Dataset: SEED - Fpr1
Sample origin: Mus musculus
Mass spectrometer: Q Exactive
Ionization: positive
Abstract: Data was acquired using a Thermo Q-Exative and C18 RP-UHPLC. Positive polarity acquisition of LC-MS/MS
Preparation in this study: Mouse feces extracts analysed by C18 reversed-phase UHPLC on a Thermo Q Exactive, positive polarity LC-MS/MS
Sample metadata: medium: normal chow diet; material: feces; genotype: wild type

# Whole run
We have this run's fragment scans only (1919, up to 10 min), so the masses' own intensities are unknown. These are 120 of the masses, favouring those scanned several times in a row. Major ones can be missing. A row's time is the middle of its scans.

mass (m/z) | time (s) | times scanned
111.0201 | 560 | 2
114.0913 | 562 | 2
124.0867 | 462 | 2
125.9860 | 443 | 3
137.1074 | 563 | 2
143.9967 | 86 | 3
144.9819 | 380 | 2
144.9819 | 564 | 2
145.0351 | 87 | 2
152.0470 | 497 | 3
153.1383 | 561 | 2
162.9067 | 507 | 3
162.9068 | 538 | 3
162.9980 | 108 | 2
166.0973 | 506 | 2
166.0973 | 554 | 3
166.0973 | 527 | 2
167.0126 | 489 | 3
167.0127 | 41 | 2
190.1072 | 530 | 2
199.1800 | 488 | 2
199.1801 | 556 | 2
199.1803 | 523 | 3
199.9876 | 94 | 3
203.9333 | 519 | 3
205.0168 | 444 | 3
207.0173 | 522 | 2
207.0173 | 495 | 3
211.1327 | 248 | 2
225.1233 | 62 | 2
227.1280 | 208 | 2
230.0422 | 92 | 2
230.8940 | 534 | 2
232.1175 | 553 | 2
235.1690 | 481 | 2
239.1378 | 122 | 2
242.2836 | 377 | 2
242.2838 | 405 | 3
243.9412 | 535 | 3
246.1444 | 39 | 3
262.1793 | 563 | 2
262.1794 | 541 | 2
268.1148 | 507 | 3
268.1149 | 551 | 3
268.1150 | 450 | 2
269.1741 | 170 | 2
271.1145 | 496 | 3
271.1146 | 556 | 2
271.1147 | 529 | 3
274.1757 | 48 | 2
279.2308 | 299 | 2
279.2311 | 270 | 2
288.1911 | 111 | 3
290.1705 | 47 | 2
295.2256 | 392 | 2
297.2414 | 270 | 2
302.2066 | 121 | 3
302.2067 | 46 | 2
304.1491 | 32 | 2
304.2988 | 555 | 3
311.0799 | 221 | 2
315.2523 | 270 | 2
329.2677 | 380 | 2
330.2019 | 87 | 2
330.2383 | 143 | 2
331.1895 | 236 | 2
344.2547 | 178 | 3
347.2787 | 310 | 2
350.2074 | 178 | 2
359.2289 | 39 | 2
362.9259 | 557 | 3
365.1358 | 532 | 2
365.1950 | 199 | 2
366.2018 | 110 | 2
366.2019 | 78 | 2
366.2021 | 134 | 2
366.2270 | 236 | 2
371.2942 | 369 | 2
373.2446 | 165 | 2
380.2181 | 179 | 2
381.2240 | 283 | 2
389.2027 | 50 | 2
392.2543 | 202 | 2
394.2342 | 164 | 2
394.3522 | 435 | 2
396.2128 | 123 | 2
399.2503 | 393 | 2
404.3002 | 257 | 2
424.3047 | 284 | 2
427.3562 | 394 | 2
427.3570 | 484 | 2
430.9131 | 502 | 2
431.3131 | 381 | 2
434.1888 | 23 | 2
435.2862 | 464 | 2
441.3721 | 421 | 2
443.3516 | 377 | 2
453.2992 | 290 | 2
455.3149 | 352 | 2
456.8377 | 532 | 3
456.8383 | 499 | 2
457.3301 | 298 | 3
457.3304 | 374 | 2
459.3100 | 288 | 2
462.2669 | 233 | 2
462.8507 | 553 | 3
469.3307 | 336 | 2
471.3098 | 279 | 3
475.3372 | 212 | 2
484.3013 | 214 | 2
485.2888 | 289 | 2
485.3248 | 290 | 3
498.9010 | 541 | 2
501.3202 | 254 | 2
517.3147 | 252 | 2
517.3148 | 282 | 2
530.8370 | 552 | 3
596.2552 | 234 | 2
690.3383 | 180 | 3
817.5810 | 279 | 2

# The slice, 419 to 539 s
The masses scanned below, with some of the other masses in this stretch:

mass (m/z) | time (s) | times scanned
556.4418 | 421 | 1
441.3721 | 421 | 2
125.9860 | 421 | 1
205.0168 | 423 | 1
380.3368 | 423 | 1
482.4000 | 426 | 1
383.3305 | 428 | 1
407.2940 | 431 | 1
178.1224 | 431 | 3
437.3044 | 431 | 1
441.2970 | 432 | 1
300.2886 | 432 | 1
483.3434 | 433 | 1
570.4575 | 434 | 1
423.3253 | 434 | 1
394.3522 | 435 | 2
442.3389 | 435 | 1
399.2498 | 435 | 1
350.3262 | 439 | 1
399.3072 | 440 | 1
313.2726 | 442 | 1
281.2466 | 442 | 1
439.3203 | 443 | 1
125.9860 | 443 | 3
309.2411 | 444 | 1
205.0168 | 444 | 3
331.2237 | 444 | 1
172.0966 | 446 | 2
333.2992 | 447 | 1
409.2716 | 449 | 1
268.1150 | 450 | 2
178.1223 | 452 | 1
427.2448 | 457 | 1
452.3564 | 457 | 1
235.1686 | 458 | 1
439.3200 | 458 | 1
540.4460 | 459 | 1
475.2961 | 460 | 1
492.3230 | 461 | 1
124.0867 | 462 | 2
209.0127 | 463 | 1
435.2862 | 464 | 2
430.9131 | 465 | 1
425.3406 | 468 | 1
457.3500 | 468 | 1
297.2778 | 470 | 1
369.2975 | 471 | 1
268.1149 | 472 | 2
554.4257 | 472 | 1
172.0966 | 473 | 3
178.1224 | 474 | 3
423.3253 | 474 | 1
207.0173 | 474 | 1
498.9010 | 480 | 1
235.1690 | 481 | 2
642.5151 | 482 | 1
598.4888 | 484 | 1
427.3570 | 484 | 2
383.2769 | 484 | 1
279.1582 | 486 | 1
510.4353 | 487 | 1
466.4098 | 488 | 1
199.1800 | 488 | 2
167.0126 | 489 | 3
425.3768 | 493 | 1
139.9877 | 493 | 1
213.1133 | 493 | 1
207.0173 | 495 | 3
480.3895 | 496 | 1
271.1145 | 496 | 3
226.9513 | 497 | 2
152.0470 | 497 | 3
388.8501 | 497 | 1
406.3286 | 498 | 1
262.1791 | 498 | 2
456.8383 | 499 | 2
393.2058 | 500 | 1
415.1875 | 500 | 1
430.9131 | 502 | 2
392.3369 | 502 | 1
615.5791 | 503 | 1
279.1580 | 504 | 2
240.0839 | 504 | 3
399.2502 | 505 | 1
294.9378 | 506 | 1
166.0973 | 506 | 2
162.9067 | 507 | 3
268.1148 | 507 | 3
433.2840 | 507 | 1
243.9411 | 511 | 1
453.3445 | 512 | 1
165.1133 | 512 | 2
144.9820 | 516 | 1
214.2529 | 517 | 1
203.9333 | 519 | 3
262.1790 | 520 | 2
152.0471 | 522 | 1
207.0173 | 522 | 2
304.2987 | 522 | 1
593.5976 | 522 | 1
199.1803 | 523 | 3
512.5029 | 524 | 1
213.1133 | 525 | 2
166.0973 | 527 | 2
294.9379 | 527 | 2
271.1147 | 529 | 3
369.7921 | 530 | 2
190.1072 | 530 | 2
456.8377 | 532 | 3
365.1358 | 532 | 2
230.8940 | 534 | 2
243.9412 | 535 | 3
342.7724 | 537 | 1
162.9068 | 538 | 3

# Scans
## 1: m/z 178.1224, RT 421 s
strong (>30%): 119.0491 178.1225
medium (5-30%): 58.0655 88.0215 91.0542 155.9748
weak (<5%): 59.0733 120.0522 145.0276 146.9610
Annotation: Ion formula C11H16NO+; adduct and structure open. Likely class: Benzene and substituted derivatives.
Assigned peaks: 58.0655 C3H8N+; 91.0542 C7H7+; 119.0491 C8H7O+; 178.1225 C11H16NO+ precursor
Candidates for C11H16NO [M]+, with the chance of each: (3-formylphenyl)methyl-trimethylazanium, C[N+](C)(C)Cc1cccc(C=O)c1, p=34%; (2-formylphenyl)methyl-trimethylazanium, C[N+](C)(C)Cc1ccccc1C=O, p=27%; trimethyl(phenacyl)azanium, C[N+](C)(C)CC(=O)c1ccccc1, p=16%; (4-formylphenyl)methyl-trimethylazanium, C[N+](C)(C)Cc1ccc(C=O)cc1, p=4%; other, p=19%

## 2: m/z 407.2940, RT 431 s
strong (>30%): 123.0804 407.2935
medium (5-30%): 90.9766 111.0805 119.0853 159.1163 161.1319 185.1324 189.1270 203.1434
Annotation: Ion formula probably C28H39O2+.
Assigned peaks: 111.0805 C7H11O+; 119.0853 C9H11+; 123.0804 C8H11O+; 159.1163 C12H15+; 161.1319 C12H17+; 185.1324 C14H17+; 189.1270 C13H17O+; 203.1434 C14H19O+; 407.2935 C28H39O2+ precursor

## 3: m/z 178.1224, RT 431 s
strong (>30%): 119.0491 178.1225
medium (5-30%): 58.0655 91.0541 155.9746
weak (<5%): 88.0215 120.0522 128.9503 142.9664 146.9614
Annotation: Ion formula C11H16NO+; adduct and structure open.
Assigned peaks: 58.0655 C3H8N+; 91.0541 C7H7+; 119.0491 C8H7O+; 178.1225 C11H16NO+ precursor
Candidates for C11H16NO [M]+, with the chance of each: (3-formylphenyl)methyl-trimethylazanium, C[N+](C)(C)Cc1cccc(C=O)c1, p=34%; (2-formylphenyl)methyl-trimethylazanium, C[N+](C)(C)Cc1ccccc1C=O, p=27%; trimethyl(phenacyl)azanium, C[N+](C)(C)CC(=O)c1ccccc1, p=16%; (4-formylphenyl)methyl-trimethylazanium, C[N+](C)(C)Cc1ccc(C=O)cc1, p=4%; other, p=19%

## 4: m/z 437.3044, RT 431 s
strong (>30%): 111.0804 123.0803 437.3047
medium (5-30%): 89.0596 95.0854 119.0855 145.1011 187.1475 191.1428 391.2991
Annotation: Ion formula C29H41O3+; adduct and structure open.
Assigned peaks: 95.0854 C7H11+; 111.0804 C7H11O+; 119.0855 C9H11+; 123.0803 C8H11O+; 145.1011 C11H13+; 187.1475 C14H19+; 191.1428 C13H19O+; 391.2991 C28H39O+; 437.3047 C29H41O3+ precursor

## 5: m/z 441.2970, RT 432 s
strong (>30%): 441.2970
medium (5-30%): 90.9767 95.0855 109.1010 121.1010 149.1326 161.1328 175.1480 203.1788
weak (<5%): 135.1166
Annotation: Ion C26H42NaO4+, likely [M+Na]+ of C26H42O4; structure open.
Assigned peaks: 95.0855 C7H11+; 109.1010 C8H13+; 121.1010 C9H13+; 135.1166 C10H15+; 149.1326 C11H17+; 161.1328 C12H17+; 175.1480 C13H19+; 203.1788 C15H23+; 441.2970 C26H42NaO4+ precursor
Candidates for C26H42O4 [M+Na]+, with the chance of each: Maxacalcitol, C=C1C(=CC=C2CCCC3(C)C2CCC3C(C)OCCC(C)(C)O)CC(O)CC1O, p=35%; CC(=O)OC1CCC2(C)C(CCC3C2CCC2(C)C(C(C)CCC(=O)O)CCC32)C1, p=6%; other, p=59%

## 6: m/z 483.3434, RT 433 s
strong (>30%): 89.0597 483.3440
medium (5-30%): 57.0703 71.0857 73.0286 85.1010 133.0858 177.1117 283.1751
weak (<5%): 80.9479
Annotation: Ion formula probably C29H48NaO4+. This spectrum alone may not be enough to confirm it.
Assigned peaks: 57.0703 C4H9+; 71.0857 C5H11+; 73.0286 C3H5O2+; 85.1010 C6H13+; 483.3440 C29H48NaO4+ precursor

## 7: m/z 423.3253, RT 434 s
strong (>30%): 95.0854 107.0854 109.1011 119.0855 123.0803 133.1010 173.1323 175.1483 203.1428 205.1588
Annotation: Ion formula C29H43O2+; adduct and structure open. Likely class: Prenol lipids.
Assigned peaks: 95.0854 C7H11+; 107.0854 C8H11+; 109.1011 C8H13+; 119.0855 C9H11+; 123.0803 C8H11O+; 133.1010 C10H13+; 173.1323 C13H17+; 175.1483 C13H19+; 203.1428 C14H19O+; 205.1588 C14H21O+

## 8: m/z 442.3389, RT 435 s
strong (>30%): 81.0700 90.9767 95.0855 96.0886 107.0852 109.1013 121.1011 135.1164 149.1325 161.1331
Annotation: Low-mass fragments fit 161.1331 C12H17+, 149.1325 C11H17+, 135.1164 C10H15+, 121.1011 C9H13+, 109.1013 C8H13+, 107.0852 C8H11+, 95.0855 C7H11+, 81.0700 C6H9+.

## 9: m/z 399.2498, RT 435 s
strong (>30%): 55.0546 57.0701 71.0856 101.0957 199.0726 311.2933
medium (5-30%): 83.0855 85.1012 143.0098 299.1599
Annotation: [M+H]+ of C18H39O7P, probably Tri(butoxyethyl)phosphate, CCCCOCCOP(=O)(OCCOCCCC)OCCOCCCC. Likely class: Organic phosphoric acids and derivatives.
Assigned peaks: 55.0546 C4H7+; 57.0701 C4H9+ from *CCCC; 71.0856 C5H11+; 83.0855 C6H11+; 85.1012 C6H13+; 101.0957 C6H13O+ from *CCOCCCC; 143.0098 C2H8O5P+; 199.0726 C6H16O5P+
Candidates for C18H39O7P [M+H]+, with the chance of each: Tri(butoxyethyl)phosphate, CCCCOCCOP(=O)(OCCOCCCC)OCCOCCCC, p=76%; other, p=24%

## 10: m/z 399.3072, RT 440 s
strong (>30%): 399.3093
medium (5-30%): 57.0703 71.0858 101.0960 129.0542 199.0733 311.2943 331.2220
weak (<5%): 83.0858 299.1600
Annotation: [M+Na]+ of C21H44O5; a weak lead is 2-[2-[2-(2-tridecoxyethoxy)ethoxy]ethoxy]ethanol, CCCCCCCCCCCCCOCCOCCOCCOCCO or something close to it. Another ion of the same compound would help confirm this.
Assigned peaks: 57.0703 C4H9+; 71.0858 C5H11+; 83.0858 C6H11+; 101.0960 C6H13O+; 129.0542 C6H9O3+; 311.2943 C20H39O2+; 399.3093 C21H44NaO5+ precursor

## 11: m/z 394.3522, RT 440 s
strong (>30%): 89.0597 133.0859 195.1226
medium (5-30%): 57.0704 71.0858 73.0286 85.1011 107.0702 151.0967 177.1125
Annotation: Comes out with scan 10, and together they fit one molecule, C21H44O5, as [M+Na]+ there and [M+NH4]+ here. That would make the ion C21H48NO5+.
Assigned peaks: 57.0704 C4H9+; 71.0858 C5H11+; 73.0286 C3H5O2+; 85.1011 C6H13+; 107.0702 C4H11O3+; 151.0967 C6H15O4+; 195.1226 C8H19O5+

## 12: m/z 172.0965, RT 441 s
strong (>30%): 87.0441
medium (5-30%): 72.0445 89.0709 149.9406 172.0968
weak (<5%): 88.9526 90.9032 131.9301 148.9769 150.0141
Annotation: Ion formula C8H14NO3+; adduct and structure open.
Assigned peaks: 72.0445 C3H6NO+; 87.0441 C4H7O2+; 172.0968 C8H14NO3+ precursor

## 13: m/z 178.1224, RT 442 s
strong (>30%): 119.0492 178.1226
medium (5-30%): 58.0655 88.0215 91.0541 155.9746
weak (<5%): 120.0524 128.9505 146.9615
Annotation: Ion formula C11H16NO+; adduct and structure open. Likely class: Benzene and substituted derivatives.
Assigned peaks: 58.0655 C3H8N+; 91.0541 C7H7+; 119.0492 C8H7O+; 178.1226 C11H16NO+ precursor
Candidates for C11H16NO [M]+, with the chance of each: (3-formylphenyl)methyl-trimethylazanium, C[N+](C)(C)Cc1cccc(C=O)c1, p=34%; (2-formylphenyl)methyl-trimethylazanium, C[N+](C)(C)Cc1ccccc1C=O, p=27%; trimethyl(phenacyl)azanium, C[N+](C)(C)CC(=O)c1ccccc1, p=16%; (4-formylphenyl)methyl-trimethylazanium, C[N+](C)(C)Cc1ccc(C=O)cc1, p=4%; other, p=19%

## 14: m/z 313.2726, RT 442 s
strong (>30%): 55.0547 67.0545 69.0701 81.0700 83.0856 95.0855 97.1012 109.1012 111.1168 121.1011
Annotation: Ion formula C19H37O3+; adduct and structure open. Likely class: Fatty Acyls.
Assigned peaks: 55.0547 C4H7+; 67.0545 C5H7+; 69.0701 C5H9+; 81.0700 C6H9+; 83.0856 C6H11+; 95.0855 C7H11+; 97.1012 C7H13+; 109.1012 C8H13+; 111.1168 C8H15+; 121.1011 C9H13+

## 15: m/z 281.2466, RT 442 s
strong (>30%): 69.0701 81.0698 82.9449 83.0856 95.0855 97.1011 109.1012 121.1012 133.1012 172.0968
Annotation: Ion formula C18H33O2+; adduct and structure open.
Assigned peaks: 69.0701 C5H9+; 81.0698 C6H9+; 83.0856 C6H11+; 95.0855 C7H11+; 97.1011 C7H13+; 109.1012 C8H13+; 121.1012 C9H13+; 133.1012 C10H13+

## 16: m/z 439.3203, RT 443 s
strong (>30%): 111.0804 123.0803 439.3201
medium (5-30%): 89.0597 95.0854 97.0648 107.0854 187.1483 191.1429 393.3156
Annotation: Ion formula C29H43O3+; adduct and structure open.
Assigned peaks: 95.0854 C7H11+; 97.0648 C6H9O+; 107.0854 C8H11+; 111.0804 C7H11O+; 123.0803 C8H11O+; 187.1483 C14H19+; 191.1429 C13H19O+; 393.3156 C28H41O+; 439.3201 C29H43O3+ precursor

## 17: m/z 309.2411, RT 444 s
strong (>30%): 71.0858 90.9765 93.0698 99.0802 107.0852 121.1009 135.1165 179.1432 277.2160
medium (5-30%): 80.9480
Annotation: A weak lead: FA 18:3;O methyl ester, C19H32O3, [M+H]+.
Assigned peaks: 71.0858 C5H11+; 93.0698 C7H9+; 99.0802 C6H11O+; 107.0852 C8H11+; 121.1009 C9H13+; 135.1165 C10H15+; 179.1432 C12H19O+; 277.2160 C18H29O2+

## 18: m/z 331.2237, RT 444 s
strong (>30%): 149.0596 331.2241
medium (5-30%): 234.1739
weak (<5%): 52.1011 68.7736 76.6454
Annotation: Appears at about the same time as scan 17, and the two masses fit one molecule, C19H32O3, as [M+H]+ there and [M+Na]+ here. So this ion is probably C19H32NaO3+.
Assigned peaks: 149.0596 C9H9O2+; 331.2241 C19H32NaO3+ precursor

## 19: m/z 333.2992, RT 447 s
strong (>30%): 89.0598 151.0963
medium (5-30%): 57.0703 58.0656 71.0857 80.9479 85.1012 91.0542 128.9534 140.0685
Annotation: [M+H]+ of C19H40O4; a weak lead is 2-[2-(2-tridecoxyethoxy)ethoxy]ethanol, CCCCCCCCCCCCCOCCOCCOCCO or something close to it.
Assigned peaks: 57.0703 C4H9+; 71.0857 C5H11+; 85.1012 C6H13+; 91.0542 C7H7+; 151.0963 C6H15O4+

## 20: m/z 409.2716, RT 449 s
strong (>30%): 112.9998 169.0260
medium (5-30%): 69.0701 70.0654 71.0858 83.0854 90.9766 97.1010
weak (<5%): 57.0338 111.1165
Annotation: Ion C20H42O6P+, likely [M+H]+ of C20H41O6P; structure open.
Assigned peaks: 69.0701 C5H9+; 71.0858 C5H11+; 83.0854 C6H11+; 97.1010 C7H13+; 111.1165 C8H15+; 112.9998 CH6O4P+; 169.0260 C4H10O5P+
Candidates for C20H41O6P [M+H]+, with the chance of each: CCCCCCCCCCCCCCCC1OCC(COP(=O)(O)OC)O1 (in silico), p=19%; other, p=81%

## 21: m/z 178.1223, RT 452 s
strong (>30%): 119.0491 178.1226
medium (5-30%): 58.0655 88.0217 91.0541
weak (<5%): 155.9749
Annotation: Ion formula C11H16NO+; adduct and structure open. Likely class: Benzene and substituted derivatives.
Assigned peaks: 58.0655 C3H8N+; 91.0541 C7H7+; 119.0491 C8H7O+; 178.1226 C11H16NO+ precursor
Candidates for C11H16NO [M]+, with the chance of each: (3-formylphenyl)methyl-trimethylazanium, C[N+](C)(C)Cc1cccc(C=O)c1, p=34%; (2-formylphenyl)methyl-trimethylazanium, C[N+](C)(C)Cc1ccccc1C=O, p=27%; trimethyl(phenacyl)azanium, C[N+](C)(C)CC(=O)c1ccccc1, p=16%; (4-formylphenyl)methyl-trimethylazanium, C[N+](C)(C)Cc1ccc(C=O)cc1, p=4%; other, p=19%

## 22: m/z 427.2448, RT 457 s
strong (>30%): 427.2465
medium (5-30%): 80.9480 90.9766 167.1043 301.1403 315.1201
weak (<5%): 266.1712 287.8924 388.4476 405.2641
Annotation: Ion formula probably C24H36NaO5+. This scan alone may not settle the call.

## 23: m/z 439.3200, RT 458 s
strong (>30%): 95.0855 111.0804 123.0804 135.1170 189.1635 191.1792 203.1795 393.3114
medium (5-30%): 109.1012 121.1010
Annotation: Ion formula C29H43O3+; adduct and structure open.
Assigned peaks: 95.0855 C7H11+; 109.1012 C8H13+; 111.0804 C7H11O+; 121.1010 C9H13+; 123.0804 C8H11O+; 135.1170 C10H15+; 189.1635 C14H21+; 191.1792 C14H23+; 203.1795 C15H23+

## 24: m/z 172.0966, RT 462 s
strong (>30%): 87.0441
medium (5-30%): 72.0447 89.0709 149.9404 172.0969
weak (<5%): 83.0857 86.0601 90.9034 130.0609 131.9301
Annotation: Ion formula C8H14NO3+; adduct and structure open.
Assigned peaks: 72.0447 C3H6NO+; 87.0441 C4H7O2+; 172.0969 C8H14NO3+ precursor

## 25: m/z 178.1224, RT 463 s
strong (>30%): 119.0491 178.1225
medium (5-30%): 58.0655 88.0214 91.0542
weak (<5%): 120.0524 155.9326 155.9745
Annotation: Ion formula C11H16NO+; adduct and structure open. Likely class: Benzene and substituted derivatives.
Assigned peaks: 58.0655 C3H8N+; 91.0542 C7H7+; 119.0491 C8H7O+; 178.1225 C11H16NO+ precursor
Candidates for C11H16NO [M]+, with the chance of each: (3-formylphenyl)methyl-trimethylazanium, C[N+](C)(C)Cc1cccc(C=O)c1, p=34%; (2-formylphenyl)methyl-trimethylazanium, C[N+](C)(C)Cc1ccccc1C=O, p=27%; trimethyl(phenacyl)azanium, C[N+](C)(C)CC(=O)c1ccccc1, p=16%; (4-formylphenyl)methyl-trimethylazanium, C[N+](C)(C)Cc1ccc(C=O)cc1, p=4%; other, p=19%

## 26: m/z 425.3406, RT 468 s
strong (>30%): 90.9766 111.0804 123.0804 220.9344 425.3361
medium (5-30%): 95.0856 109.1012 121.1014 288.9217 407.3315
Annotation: Ion formula probably C29H45O2+.
Assigned peaks: 95.0856 C7H11+; 109.1012 C8H13+; 111.0804 C7H11O+; 121.1014 C9H13+; 123.0804 C8H11O+; 407.3315 C29H43O+; 425.3361 C29H45O2+ precursor
Candidates for C29H44O2 [M+H]+, with the chance of each: CC(C)=CC(=O)CC(C)C1CCC2C3CC=C4C(C)(C)C(=O)CCC4(C)C3CCC12C, p=15%; CC(C)C(=O)CCC(C)C1CCC2C3CC=C4C5(CC5)C(=O)CCC4(C)C3CCC12C, p=9%; C=C(C)C1CCC2(C)CCC3(C=O)C(CCC4C5(C)CCC(=O)C(C)C5CCC43C)C12, p=4%; other, p=72%

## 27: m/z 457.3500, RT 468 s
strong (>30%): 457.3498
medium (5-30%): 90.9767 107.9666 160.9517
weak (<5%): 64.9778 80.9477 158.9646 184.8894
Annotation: Ion formula C24H50NaO6+; adduct and structure open. Another ion of the same compound would help confirm this.

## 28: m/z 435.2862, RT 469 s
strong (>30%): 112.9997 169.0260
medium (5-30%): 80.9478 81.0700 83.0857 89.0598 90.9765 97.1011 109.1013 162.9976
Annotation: Ion C22H44O6P+, likely [M+H]+ of C22H43O6P; structure open.
Assigned peaks: 81.0700 C6H9+; 83.0857 C6H11+; 97.1011 C7H13+; 109.1013 C8H13+; 112.9997 CH6O4P+; 169.0260 C4H10O5P+
Candidates for C22H43O6P [M+H]+, with the chance of each: CCCCCCCCC=CCCCCCCC=COCC(O)COP(=O)(O)OC (in silico), p=15%; other, p=85%

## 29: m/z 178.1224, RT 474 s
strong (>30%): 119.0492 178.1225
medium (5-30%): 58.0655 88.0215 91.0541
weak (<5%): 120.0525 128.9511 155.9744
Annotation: Ion formula C11H16NO+; adduct and structure open.
Assigned peaks: 58.0655 C3H8N+; 91.0541 C7H7+; 119.0492 C8H7O+; 178.1225 C11H16NO+ precursor
Candidates for C11H16NO [M]+, with the chance of each: (3-formylphenyl)methyl-trimethylazanium, C[N+](C)(C)Cc1cccc(C=O)c1, p=34%; (2-formylphenyl)methyl-trimethylazanium, C[N+](C)(C)Cc1ccccc1C=O, p=27%; trimethyl(phenacyl)azanium, C[N+](C)(C)CC(=O)c1ccccc1, p=16%; (4-formylphenyl)methyl-trimethylazanium, C[N+](C)(C)Cc1ccc(C=O)cc1, p=4%; other, p=19%

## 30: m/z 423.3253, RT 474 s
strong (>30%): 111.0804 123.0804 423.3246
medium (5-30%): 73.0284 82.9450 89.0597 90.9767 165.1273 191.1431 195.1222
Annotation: Ion C29H43O2+, likely [M+H]+ of C29H42O2; structure open.
Assigned peaks: 73.0284 C3H5O2+; 111.0804 C7H11O+; 123.0804 C8H11O+; 165.1273 C11H17O+; 191.1431 C13H19O+; 423.3246 C29H43O2+ precursor
Candidates for C29H42O2 [M+H]+, with the chance of each: C=C(C)C1CCC2(C=O)CCC3(C)C(CCC4C5(C)CCC(=O)C(C)=C5CCC43C)C12, p=46%; other, p=54%

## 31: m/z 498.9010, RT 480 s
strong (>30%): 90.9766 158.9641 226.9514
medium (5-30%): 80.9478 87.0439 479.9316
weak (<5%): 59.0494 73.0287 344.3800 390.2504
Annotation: Reads as salt cluster ion.

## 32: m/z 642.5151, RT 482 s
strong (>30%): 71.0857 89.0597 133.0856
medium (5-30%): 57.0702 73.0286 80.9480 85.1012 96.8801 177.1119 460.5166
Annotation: [M+NH4]+ of C33H68O10; a weak lead is CCCCCCCCCCCCCCCOCCOCCOCCOCCOCCOCCOCCOCCOCCO or something close to it. Likely class: Organooxygen compounds.
Assigned peaks: 57.0702 C4H9+; 71.0857 C5H11+; 73.0286 C3H5O2+; 85.1012 C6H13+; 89.0597 C4H9O2+; 133.0856 C6H13O3+; 177.1119 C8H17O4+

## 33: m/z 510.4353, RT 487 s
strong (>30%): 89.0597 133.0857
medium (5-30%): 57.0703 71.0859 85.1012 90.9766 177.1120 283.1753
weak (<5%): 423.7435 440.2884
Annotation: [M+NH4]+ of C27H56O7; a weak lead is CCCCCCCCCCCCCCCOCCOCCOCCOCCOCCOCCO or something close to it.
Assigned peaks: 57.0703 C4H9+; 71.0859 C5H11+; 85.1012 C6H13+; 283.1753 C12H27O7+

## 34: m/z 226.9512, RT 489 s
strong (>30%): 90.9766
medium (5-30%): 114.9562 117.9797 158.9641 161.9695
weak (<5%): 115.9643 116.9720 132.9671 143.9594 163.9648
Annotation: Reads as salt cluster ion.

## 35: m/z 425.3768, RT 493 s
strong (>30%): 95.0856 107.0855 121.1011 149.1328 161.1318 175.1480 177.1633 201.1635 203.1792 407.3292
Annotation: Ion formula C30H49O+; adduct and structure open. Likely class: Prenol lipids.
Assigned peaks: 95.0856 C7H11+; 107.0855 C8H11+; 121.1011 C9H13+; 149.1328 C11H17+; 161.1318 C12H17+; 175.1480 C13H19+; 177.1633 C13H21+; 201.1635 C15H21+; 203.1792 C15H23+
Candidates for C30H48O [M+H]+, with the chance of each: Lupenone, C=C(C)C1CCC2(C)CCC3(C)C(CCC4C5(C)CCC(=O)C(C)(C)C5CCC43C)C12, p=41%; other, p=59%

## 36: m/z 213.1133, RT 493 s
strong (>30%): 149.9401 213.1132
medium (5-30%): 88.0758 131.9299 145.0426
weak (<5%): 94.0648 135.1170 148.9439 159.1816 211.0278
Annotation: Reads as inorganic or metal-containing ion. This scan alone may not settle the call.

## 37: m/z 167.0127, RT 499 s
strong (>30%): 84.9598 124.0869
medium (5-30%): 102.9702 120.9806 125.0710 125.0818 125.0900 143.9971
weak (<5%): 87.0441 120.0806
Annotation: Likely calcium adduct ion: CaC5H7N2O2+.

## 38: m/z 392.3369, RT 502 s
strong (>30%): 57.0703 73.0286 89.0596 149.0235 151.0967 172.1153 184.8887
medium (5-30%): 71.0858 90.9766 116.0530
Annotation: Ion C21H46NO5+, likely [M+NH4]+ of C21H42O5; structure open.
Assigned peaks: 57.0703 C4H9+; 71.0858 C5H11+; 73.0286 C3H5O2+; 151.0967 C6H15O4+
Candidates for C21H42O5 [M+NH4]+, with the chance of each: CCCCCCCCCCCCCCOCCOCCOCCOC=O (in silico), p=19%; other, p=81%

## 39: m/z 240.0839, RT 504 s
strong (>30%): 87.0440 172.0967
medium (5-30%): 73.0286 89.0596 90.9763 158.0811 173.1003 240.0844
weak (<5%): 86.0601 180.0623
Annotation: Ion C9H15NNaO5+, likely [M+Na]+ of C9H15NO5; structure open. Another ion of the same compound would help confirm this.
Assigned peaks: 73.0286 C3H5O2+; 86.0601 C4H8NO+; 87.0440 C4H7O2+; 89.0596 C4H9O2+; 158.0811 C7H12NO3+; 172.0967 C8H14NO3+; 240.0844 C9H15NNaO5+ precursor

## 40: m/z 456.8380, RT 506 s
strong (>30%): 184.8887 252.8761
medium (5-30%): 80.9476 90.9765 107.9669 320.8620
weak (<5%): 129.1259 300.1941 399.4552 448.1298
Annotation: Reads as inorganic or metal-containing ion.

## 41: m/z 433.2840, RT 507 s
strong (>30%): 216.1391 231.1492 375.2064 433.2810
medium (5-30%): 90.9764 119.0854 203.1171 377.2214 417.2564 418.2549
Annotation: Mass differences fit C4H8 to 377.2214. Formula candidates: C28H37N2O2+, score 0.83. If right, neutral C28H36N2O2, [M+H]+. Under C28H37N2O2+: fragment formulas: 377.2214 C24H29N2O2+, 375.2064 C24H27N2O2+, 231.1492 C14H19N2O+, 216.1391 C14H18NO+, 203.1171 C12H15N2O+, 119.0854 C9H11+.

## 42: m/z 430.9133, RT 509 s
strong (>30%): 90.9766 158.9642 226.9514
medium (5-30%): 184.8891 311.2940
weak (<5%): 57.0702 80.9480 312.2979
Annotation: Reads as salt cluster ion.

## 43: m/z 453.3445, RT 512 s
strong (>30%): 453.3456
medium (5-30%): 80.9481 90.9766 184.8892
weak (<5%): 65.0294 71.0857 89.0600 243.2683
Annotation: Low-mass fragments fit 89.0600 C4H9O2+, 71.0857 C5H11+. Commonly read as 89.0600 (polyethylene glycol unit), though other structures fit.

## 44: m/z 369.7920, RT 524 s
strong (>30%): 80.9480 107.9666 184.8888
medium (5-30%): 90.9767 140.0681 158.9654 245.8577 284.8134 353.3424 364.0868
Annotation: Reads as inorganic or metal-containing ion.

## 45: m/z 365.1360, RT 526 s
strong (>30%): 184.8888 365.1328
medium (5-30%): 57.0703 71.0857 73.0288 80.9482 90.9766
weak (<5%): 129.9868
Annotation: Low-mass fragments fit 73.0288 C3H5O2+, 71.0857 C5H11+, 57.0703 C4H9+.

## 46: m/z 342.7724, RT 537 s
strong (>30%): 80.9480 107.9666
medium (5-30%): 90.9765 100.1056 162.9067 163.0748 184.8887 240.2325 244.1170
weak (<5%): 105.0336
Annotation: Reads as inorganic or metal-containing ion.

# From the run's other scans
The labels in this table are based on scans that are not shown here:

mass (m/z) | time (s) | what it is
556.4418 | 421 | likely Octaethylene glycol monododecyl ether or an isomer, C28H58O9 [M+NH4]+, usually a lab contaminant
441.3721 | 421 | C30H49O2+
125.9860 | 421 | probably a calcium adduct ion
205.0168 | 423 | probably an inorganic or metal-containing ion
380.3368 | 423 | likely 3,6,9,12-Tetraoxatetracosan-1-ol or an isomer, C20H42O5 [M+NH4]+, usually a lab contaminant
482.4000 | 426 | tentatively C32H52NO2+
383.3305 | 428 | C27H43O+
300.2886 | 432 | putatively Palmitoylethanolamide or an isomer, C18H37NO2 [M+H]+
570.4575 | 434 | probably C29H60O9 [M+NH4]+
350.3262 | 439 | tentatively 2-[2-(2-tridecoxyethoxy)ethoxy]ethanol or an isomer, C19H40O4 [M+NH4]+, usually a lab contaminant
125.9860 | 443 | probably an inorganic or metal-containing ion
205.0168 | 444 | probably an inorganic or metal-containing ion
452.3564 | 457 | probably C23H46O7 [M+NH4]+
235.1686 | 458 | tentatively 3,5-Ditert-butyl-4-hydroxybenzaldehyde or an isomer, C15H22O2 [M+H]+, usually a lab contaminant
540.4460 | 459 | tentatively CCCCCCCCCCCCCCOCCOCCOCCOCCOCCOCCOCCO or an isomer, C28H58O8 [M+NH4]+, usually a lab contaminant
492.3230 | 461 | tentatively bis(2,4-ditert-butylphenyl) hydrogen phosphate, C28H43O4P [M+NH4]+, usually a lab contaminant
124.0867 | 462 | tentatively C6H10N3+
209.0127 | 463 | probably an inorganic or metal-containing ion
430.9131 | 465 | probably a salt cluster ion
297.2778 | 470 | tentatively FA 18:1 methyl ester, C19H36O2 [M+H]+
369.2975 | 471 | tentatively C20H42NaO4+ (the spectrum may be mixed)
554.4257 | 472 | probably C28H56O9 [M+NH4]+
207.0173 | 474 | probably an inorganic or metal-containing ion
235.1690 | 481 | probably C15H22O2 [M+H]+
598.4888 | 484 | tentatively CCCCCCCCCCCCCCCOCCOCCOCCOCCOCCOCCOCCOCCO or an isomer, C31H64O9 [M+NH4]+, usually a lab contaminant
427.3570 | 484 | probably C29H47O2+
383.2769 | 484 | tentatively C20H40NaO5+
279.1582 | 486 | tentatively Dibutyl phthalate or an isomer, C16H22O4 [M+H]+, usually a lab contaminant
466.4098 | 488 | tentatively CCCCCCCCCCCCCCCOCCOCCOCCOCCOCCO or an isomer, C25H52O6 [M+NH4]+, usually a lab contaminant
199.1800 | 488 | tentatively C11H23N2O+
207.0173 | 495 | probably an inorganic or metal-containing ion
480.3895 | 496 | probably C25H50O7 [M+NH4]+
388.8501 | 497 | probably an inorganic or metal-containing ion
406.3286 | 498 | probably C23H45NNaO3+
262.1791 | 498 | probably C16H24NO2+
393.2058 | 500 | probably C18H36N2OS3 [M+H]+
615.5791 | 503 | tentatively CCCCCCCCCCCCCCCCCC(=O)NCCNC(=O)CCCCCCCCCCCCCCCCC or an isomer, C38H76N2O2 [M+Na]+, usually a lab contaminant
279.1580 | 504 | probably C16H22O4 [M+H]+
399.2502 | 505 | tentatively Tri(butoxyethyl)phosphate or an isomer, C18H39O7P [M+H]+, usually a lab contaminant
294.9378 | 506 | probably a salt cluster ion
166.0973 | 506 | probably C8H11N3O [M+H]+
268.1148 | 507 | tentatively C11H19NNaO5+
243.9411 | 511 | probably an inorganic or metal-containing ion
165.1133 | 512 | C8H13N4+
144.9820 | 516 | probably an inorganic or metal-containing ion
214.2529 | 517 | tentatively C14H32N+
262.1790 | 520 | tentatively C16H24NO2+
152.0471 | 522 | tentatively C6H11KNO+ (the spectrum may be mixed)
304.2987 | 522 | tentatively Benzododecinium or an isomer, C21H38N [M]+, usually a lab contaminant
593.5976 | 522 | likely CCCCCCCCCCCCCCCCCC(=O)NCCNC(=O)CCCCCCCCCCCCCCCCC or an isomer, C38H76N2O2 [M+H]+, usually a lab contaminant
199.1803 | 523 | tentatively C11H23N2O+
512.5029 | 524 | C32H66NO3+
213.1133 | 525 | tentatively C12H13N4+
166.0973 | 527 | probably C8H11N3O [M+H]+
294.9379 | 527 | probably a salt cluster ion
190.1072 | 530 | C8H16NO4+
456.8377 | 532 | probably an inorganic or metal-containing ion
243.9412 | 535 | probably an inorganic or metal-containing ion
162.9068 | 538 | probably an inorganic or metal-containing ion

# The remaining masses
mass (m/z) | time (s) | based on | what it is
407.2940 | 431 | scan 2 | tentatively C28H39O2+
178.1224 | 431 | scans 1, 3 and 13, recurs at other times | C11H16NO+ (perhaps background, or a peak's tail)
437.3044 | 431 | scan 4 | C29H41O3+
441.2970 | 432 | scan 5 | probably C26H42O4 [M+Na]+
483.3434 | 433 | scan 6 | tentatively C29H48NaO4+
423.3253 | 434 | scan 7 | C29H43O2+
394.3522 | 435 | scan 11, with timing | probably [M+NH4]+ of the molecule that gives 399.3072 (C21H44O5), usually a lab contaminant
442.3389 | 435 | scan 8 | unknown
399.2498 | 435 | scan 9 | likely Tri(butoxyethyl)phosphate, C18H39O7P [M+H]+, usually a lab contaminant
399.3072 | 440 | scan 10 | tentatively 2-[2-[2-(2-tridecoxyethoxy)ethoxy]ethoxy]ethanol or an isomer, C21H44O5 [M+Na]+, usually a lab contaminant
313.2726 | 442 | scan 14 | C19H37O3+
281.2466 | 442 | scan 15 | C18H33O2+
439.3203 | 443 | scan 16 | C29H43O3+
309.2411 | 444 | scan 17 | tentatively FA 18:3;O methyl ester, C19H32O3 [M+H]+
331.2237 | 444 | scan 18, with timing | probably [M+Na]+ of the molecule that gives 309.2411 (tentatively FA 18:3;O methyl ester)
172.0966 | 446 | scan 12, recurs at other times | C8H14NO3+ (perhaps background, or a peak's tail)
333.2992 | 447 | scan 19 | tentatively 2-[2-(2-tridecoxyethoxy)ethoxy]ethanol or an isomer, C19H40O4 [M+H]+, usually a lab contaminant
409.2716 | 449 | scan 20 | probably C20H41O6P [M+H]+
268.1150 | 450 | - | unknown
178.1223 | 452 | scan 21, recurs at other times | C11H16NO+ (perhaps background, or a peak's tail)
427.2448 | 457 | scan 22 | tentatively C24H36NaO5+
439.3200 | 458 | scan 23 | C29H43O3+
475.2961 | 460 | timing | probably [M+H]+ of the molecule that gives 492.3230 (C28H43O4P), usually a lab contaminant
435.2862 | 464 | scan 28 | probably C22H43O6P [M+H]+
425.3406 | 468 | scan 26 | tentatively C29H45O2+
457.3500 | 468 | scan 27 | probably C24H50NaO6+
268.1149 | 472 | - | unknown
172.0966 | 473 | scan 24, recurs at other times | C8H14NO3+ (perhaps background, or a peak's tail)
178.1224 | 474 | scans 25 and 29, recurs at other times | C11H16NO+ (perhaps background, or a peak's tail)
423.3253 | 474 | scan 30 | probably C29H42O2 [M+H]+
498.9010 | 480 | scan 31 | probably a salt cluster ion
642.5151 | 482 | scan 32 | tentatively CCCCCCCCCCCCCCCOCCOCCOCCOCCOCCOCCOCCOCCOCCO or an isomer, C33H68O10 [M+NH4]+, usually a lab contaminant
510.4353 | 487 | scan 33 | tentatively CCCCCCCCCCCCCCCOCCOCCOCCOCCOCCOCCO or an isomer, C27H56O7 [M+NH4]+, usually a lab contaminant
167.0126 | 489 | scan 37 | probably a calcium adduct ion
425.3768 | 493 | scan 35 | C30H49O+
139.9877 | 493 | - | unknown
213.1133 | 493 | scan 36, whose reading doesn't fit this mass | unknown
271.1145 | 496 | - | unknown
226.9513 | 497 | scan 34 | probably a salt cluster ion
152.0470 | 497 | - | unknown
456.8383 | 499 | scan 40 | probably an inorganic or metal-containing ion
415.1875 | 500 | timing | probably [M+Na]+ of the molecule that gives 393.2058 (C18H36N2OS3)
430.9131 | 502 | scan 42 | probably a salt cluster ion
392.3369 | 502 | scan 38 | probably C21H42O5 [M+NH4]+
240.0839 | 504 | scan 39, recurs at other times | probably C9H15NO5 [M+Na]+ (perhaps background, or a peak's tail)
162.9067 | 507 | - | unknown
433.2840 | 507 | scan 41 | unknown
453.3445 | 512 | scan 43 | unknown
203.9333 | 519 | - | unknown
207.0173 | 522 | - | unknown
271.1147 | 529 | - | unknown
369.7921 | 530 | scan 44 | probably an inorganic or metal-containing ion
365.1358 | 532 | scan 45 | unknown
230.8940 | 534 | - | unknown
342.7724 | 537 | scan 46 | probably an inorganic or metal-containing ion

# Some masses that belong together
- At 440 s, 2 masses probably come from one molecule, tentatively 2-[2-[2-(2-tridecoxyethoxy)ethoxy]ethoxy]ethanol or an isomer (C21H44O5), usually a lab contaminant: 399.3072 [M+Na]+ and 394.3522 [M+NH4]+.
- At 444 s, 2 masses probably come from one molecule, tentatively FA 18:3;O methyl ester (C19H32O3): 309.2411 [M+H]+ and 331.2237 [M+Na]+.
- At 461 s, 2 masses probably come from one molecule, tentatively bis(2,4-ditert-butylphenyl) hydrogen phosphate (C28H43O4P), usually a lab contaminant: 492.3230 [M+NH4]+ and 475.2961 [M+H]+.
- At 500 s, 2 masses probably come from one molecule, C18H36N2OS3: 393.2058 [M+H]+ and 415.1875 [M+Na]+.